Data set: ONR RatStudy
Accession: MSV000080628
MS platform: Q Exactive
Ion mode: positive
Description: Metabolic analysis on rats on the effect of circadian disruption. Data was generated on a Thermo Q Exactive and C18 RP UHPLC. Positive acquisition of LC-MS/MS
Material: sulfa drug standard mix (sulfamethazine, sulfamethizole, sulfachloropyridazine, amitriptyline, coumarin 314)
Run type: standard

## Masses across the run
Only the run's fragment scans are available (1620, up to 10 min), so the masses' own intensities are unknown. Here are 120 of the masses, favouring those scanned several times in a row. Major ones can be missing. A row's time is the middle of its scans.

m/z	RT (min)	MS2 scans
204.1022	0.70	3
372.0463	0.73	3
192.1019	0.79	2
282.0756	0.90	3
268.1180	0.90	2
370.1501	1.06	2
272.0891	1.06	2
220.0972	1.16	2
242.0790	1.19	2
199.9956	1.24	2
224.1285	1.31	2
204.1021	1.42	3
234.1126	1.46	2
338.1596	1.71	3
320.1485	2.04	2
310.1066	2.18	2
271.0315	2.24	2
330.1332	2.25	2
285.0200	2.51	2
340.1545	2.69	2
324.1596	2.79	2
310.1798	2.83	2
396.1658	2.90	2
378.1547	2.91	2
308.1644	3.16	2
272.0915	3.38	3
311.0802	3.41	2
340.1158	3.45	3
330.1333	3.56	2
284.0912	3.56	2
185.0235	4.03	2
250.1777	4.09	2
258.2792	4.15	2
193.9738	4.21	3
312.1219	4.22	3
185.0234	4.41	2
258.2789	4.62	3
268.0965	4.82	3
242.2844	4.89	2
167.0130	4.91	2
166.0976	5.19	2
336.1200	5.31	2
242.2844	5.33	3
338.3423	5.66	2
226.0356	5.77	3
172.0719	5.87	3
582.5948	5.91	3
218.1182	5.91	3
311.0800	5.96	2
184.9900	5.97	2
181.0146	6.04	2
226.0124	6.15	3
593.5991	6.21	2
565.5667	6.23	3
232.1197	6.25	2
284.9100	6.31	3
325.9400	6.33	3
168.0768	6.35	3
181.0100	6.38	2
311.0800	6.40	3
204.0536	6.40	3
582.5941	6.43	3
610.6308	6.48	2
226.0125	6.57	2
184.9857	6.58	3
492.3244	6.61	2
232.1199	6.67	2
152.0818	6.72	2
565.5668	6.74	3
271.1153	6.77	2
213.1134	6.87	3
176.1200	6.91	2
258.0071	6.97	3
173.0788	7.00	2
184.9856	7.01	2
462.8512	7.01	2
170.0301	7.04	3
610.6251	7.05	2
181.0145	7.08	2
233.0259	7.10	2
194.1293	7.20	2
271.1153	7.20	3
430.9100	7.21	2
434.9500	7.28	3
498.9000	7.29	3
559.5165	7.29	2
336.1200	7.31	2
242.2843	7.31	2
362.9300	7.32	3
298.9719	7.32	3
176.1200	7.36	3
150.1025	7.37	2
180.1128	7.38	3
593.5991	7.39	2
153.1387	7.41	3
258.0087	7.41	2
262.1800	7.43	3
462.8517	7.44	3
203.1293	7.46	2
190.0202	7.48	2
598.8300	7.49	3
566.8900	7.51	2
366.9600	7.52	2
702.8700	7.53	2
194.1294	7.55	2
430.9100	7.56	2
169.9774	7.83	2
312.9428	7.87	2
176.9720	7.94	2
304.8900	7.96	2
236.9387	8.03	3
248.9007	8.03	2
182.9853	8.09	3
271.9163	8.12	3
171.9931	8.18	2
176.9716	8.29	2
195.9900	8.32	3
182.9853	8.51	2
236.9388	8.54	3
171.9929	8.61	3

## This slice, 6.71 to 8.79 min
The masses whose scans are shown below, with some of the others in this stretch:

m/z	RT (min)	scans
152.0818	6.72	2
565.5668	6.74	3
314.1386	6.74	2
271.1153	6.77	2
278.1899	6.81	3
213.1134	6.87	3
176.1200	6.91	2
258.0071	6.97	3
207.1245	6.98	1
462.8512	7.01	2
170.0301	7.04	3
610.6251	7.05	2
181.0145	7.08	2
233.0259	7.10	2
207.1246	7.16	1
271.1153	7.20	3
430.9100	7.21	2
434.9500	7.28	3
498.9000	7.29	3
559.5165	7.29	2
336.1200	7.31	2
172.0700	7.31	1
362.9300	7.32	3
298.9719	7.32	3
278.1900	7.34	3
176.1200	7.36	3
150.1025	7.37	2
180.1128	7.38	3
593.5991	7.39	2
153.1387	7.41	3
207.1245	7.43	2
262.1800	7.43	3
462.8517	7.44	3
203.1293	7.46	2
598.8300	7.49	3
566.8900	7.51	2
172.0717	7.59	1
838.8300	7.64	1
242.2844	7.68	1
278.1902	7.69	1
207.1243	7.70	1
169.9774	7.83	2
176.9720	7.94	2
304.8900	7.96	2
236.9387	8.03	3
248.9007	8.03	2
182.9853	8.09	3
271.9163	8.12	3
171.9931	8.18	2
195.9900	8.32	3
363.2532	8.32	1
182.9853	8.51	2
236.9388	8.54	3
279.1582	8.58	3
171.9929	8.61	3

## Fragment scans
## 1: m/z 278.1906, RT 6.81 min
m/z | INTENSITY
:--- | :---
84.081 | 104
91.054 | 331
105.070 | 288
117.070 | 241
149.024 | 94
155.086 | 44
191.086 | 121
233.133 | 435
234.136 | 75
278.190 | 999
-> Composition C20H24N+; not identified further. (p = 1.00) Class: Dibenzocycloheptenes.

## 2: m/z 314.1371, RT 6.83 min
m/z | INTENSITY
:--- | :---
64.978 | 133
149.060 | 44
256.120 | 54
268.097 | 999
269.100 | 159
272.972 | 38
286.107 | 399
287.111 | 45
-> Coumarin 314, CCOC(=O)c1cc2cc3c4c(c2oc1=O)CCCN4CCC3; C18H19NO4, [M+H]+. No standard was run. (p = 0.93). Class: Coumarins and derivatives.
Possible structures for C18H19NO4 [M+H]+ (probability): Coumarin 314, CCOC(=O)c1cc2cc3c4c(c2oc1=O)CCCN4CCC3: 0.93; something else: 0.07

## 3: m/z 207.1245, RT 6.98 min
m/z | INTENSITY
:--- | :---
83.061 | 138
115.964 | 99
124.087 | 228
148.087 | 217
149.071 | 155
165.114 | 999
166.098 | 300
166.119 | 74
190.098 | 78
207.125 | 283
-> C10H15N4O+; most likely C10H14N4O as [M+H]+. No structure assigned. (p = 0.78)

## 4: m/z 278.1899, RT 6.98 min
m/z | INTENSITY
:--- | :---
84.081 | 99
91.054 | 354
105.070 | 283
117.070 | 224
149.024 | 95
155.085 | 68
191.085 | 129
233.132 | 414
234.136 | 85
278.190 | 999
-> Composition C20H24N+; not identified further. (p = 1.00) Class: Dibenzocycloheptenes.

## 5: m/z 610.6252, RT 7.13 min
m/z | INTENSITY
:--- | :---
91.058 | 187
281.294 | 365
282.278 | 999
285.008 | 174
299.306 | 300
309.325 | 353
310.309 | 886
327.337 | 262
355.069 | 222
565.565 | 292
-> Composition C38H80N3O2+; not identified further. Another ion of the same compound would help confirm this. (p = 0.93)

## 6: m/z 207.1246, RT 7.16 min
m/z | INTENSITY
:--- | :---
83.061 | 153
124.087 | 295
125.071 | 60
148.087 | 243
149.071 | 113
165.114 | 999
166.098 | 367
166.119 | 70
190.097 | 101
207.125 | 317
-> Composition C10H15N4O+; not identified further. (p = 1.00)

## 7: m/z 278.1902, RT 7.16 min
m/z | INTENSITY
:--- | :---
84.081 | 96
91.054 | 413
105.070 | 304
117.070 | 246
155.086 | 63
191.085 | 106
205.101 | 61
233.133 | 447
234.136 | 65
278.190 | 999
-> Putatively Amitriptyline (C20H23N, [M+H]+): CN(C)CCC=C1c2ccccc2CCc2ccccc21

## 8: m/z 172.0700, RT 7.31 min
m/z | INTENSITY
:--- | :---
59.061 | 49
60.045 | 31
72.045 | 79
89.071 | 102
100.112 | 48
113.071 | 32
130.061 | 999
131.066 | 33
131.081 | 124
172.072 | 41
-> C6H10N3O3+; most likely C6H9N3O3 as [M+H]+. No structure assigned. (p = 0.98).
Possible structures for C6H9N3O3 [M+H]+ (probability): CC(=O)NC1CNC(=O)NC1=O (in silico): 0.09; N-(4-methyl-2,5-dioxoimidazolidin-4-yl)acetamide, CC(=O)NC1(C)NC(=O)NC1=O: 0.08; N-[(2,5-dioxoimidazolidin-4-yl)methyl]acetamide, CC(=O)NCC1NC(=O)NC1=O: 0.07; N-(3-methyl-2,5-dioxoimidazolidin-4-yl)acetamide, CC(=O)NC1C(=O)NC(=O)N1C: 0.05; something else: 0.71

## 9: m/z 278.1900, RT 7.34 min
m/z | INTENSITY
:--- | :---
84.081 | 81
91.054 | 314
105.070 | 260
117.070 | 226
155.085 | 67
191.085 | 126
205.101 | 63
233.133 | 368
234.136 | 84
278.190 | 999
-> Composition C20H24N+; not identified further. (p = 1.00) Class: Dibenzocycloheptenes.

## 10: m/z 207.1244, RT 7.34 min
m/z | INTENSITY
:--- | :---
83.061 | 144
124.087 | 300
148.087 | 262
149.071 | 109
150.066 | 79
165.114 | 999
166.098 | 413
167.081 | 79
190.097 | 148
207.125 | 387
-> Composition C10H15N4O+; not identified further. (p = 0.92)

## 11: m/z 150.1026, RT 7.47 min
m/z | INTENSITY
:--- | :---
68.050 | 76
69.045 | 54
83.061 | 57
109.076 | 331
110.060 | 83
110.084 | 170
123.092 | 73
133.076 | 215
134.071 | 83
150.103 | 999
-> Composition C8H12N3+; not identified further. (p = 1.00)

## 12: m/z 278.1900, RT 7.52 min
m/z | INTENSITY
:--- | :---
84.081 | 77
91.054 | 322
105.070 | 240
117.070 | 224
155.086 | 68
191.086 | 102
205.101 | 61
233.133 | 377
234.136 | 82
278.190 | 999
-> Composition C20H24N+; not identified further. (p = 1.00) Class: Dibenzocycloheptenes.

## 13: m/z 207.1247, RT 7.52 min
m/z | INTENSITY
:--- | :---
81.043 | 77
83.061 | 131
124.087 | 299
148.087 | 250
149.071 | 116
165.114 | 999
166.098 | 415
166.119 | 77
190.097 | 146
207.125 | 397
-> Composition C10H15N4O+; not identified further. (p = 1.00)

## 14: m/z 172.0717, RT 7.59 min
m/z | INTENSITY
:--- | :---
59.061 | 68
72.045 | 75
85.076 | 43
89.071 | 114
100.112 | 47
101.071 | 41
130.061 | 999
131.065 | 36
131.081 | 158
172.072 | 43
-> C6H10N3O3+; most likely C6H9N3O3 as [M+H]+. No structure assigned. (p = 0.98).
Possible structures for C6H9N3O3 [M+H]+ (probability): CC(=O)NC1CNC(=O)NC1=O (in silico): 0.09; N-(4-methyl-2,5-dioxoimidazolidin-4-yl)acetamide, CC(=O)NC1(C)NC(=O)NC1=O: 0.08; N-[(2,5-dioxoimidazolidin-4-yl)methyl]acetamide, CC(=O)NCC1NC(=O)NC1=O: 0.07; N-(3-methyl-2,5-dioxoimidazolidin-4-yl)acetamide, CC(=O)NC1C(=O)NC(=O)N1C: 0.05; something else: 0.71

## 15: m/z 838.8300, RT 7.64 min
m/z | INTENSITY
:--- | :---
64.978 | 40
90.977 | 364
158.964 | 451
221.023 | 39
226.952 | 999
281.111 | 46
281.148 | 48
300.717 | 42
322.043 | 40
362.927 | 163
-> Probably not a sample metabolite as such: salt cluster ion, C12H8O20F6Na11+. A better scan would help confirm this. (p = 0.86)

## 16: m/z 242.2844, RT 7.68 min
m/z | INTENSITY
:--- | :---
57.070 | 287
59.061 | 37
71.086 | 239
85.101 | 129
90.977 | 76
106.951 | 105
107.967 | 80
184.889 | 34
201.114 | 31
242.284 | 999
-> Composition C16H36N+; not identified further. (p = 1.00) Class: Organonitrogen compounds.

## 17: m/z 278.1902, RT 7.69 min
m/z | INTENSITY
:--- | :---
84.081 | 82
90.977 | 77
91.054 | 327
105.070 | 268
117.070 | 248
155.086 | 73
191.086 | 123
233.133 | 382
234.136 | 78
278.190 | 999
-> Composition C20H24N+; not identified further. (p = 1.00) Class: Dibenzocycloheptenes.

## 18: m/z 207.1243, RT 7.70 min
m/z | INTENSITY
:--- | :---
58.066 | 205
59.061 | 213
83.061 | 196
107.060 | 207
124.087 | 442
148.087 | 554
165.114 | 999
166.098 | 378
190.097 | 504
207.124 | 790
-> Composition C10H15N4O+; not identified further. (p = 1.00)

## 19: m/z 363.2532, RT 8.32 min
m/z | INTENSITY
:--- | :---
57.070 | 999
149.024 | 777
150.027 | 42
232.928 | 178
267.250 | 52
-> C22H35O4+; most likely C22H34O4 as [M+H]+. No structure assigned. (p = 1.00). Class: Benzene and substituted derivatives.
Possible structures for C22H34O4 [M+H]+ (probability): Diisoheptyl phthalate, CC(C)CCCCOC(=O)c1ccccc1C(=O)OCCCCC(C)C: 0.30; Diheptyl phthalate, CCCCCCCOC(=O)c1ccccc1C(=O)OCCCCCCC: 0.23; something else: 0.47

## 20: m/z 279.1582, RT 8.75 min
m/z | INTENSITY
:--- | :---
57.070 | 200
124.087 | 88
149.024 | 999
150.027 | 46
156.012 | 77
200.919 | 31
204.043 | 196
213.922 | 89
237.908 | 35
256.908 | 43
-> C16H23O4+; most likely C16H22O4 as [M+H]+. No structure assigned. (p = 0.95) Class: Benzene and substituted derivatives.

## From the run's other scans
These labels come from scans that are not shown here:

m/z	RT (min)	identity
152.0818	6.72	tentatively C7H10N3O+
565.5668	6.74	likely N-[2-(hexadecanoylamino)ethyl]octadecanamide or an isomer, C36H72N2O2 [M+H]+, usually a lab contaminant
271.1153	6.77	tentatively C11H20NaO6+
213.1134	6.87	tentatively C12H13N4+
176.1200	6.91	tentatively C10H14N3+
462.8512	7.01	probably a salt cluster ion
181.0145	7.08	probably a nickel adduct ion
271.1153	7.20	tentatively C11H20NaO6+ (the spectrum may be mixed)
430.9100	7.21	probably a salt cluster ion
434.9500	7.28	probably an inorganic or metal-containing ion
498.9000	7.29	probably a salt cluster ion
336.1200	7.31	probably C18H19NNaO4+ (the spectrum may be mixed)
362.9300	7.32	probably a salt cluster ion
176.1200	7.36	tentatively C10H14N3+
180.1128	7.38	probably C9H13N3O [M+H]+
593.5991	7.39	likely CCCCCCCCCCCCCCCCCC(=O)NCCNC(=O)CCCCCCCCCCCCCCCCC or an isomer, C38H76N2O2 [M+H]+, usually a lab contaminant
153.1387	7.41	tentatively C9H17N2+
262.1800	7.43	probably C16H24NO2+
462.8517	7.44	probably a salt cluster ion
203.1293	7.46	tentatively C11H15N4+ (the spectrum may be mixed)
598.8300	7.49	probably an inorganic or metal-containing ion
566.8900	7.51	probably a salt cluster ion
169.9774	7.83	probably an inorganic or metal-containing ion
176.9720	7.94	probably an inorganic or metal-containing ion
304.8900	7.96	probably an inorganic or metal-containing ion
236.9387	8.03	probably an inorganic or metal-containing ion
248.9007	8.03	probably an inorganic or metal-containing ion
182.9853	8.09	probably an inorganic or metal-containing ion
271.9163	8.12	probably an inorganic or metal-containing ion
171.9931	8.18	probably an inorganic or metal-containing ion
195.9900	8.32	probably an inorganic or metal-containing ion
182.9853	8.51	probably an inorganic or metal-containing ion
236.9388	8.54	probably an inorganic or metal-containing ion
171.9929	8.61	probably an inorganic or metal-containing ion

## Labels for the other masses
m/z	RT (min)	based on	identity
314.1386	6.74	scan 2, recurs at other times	Coumarin 314, C18H19NO4 [M+H]+, usually a lab contaminant (perhaps background, or a peak's tail)
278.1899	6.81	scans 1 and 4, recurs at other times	C20H24N+ (perhaps background, or a peak's tail)
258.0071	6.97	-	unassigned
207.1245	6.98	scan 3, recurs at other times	probably C10H14N4O [M+H]+ (perhaps background, or a peak's tail)
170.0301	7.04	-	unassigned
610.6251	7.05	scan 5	probably C38H80N3O2+
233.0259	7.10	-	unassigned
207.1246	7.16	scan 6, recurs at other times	C10H15N4O+ (perhaps background, or a peak's tail)
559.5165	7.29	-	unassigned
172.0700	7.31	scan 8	probably C6H9N3O3 [M+H]+
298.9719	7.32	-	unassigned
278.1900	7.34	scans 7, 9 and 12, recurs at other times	putatively Amitriptyline, C20H23N [M+H]+ (perhaps background, or a peak's tail)
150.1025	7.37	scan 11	C8H12N3+
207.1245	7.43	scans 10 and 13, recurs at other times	C10H15N4O+ (perhaps background, or a peak's tail)
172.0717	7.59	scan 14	probably C6H9N3O3 [M+H]+
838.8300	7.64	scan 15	probably a salt cluster ion
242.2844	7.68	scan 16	C16H36N+
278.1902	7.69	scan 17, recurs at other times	C20H24N+ (perhaps background, or a peak's tail)
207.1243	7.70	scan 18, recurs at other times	C10H15N4O+ (perhaps background, or a peak's tail)
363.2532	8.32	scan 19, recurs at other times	probably C22H34O4 [M+H]+ (perhaps background, or a peak's tail)
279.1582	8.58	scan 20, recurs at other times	probably C16H22O4 [M+H]+ (perhaps background, or a peak's tail)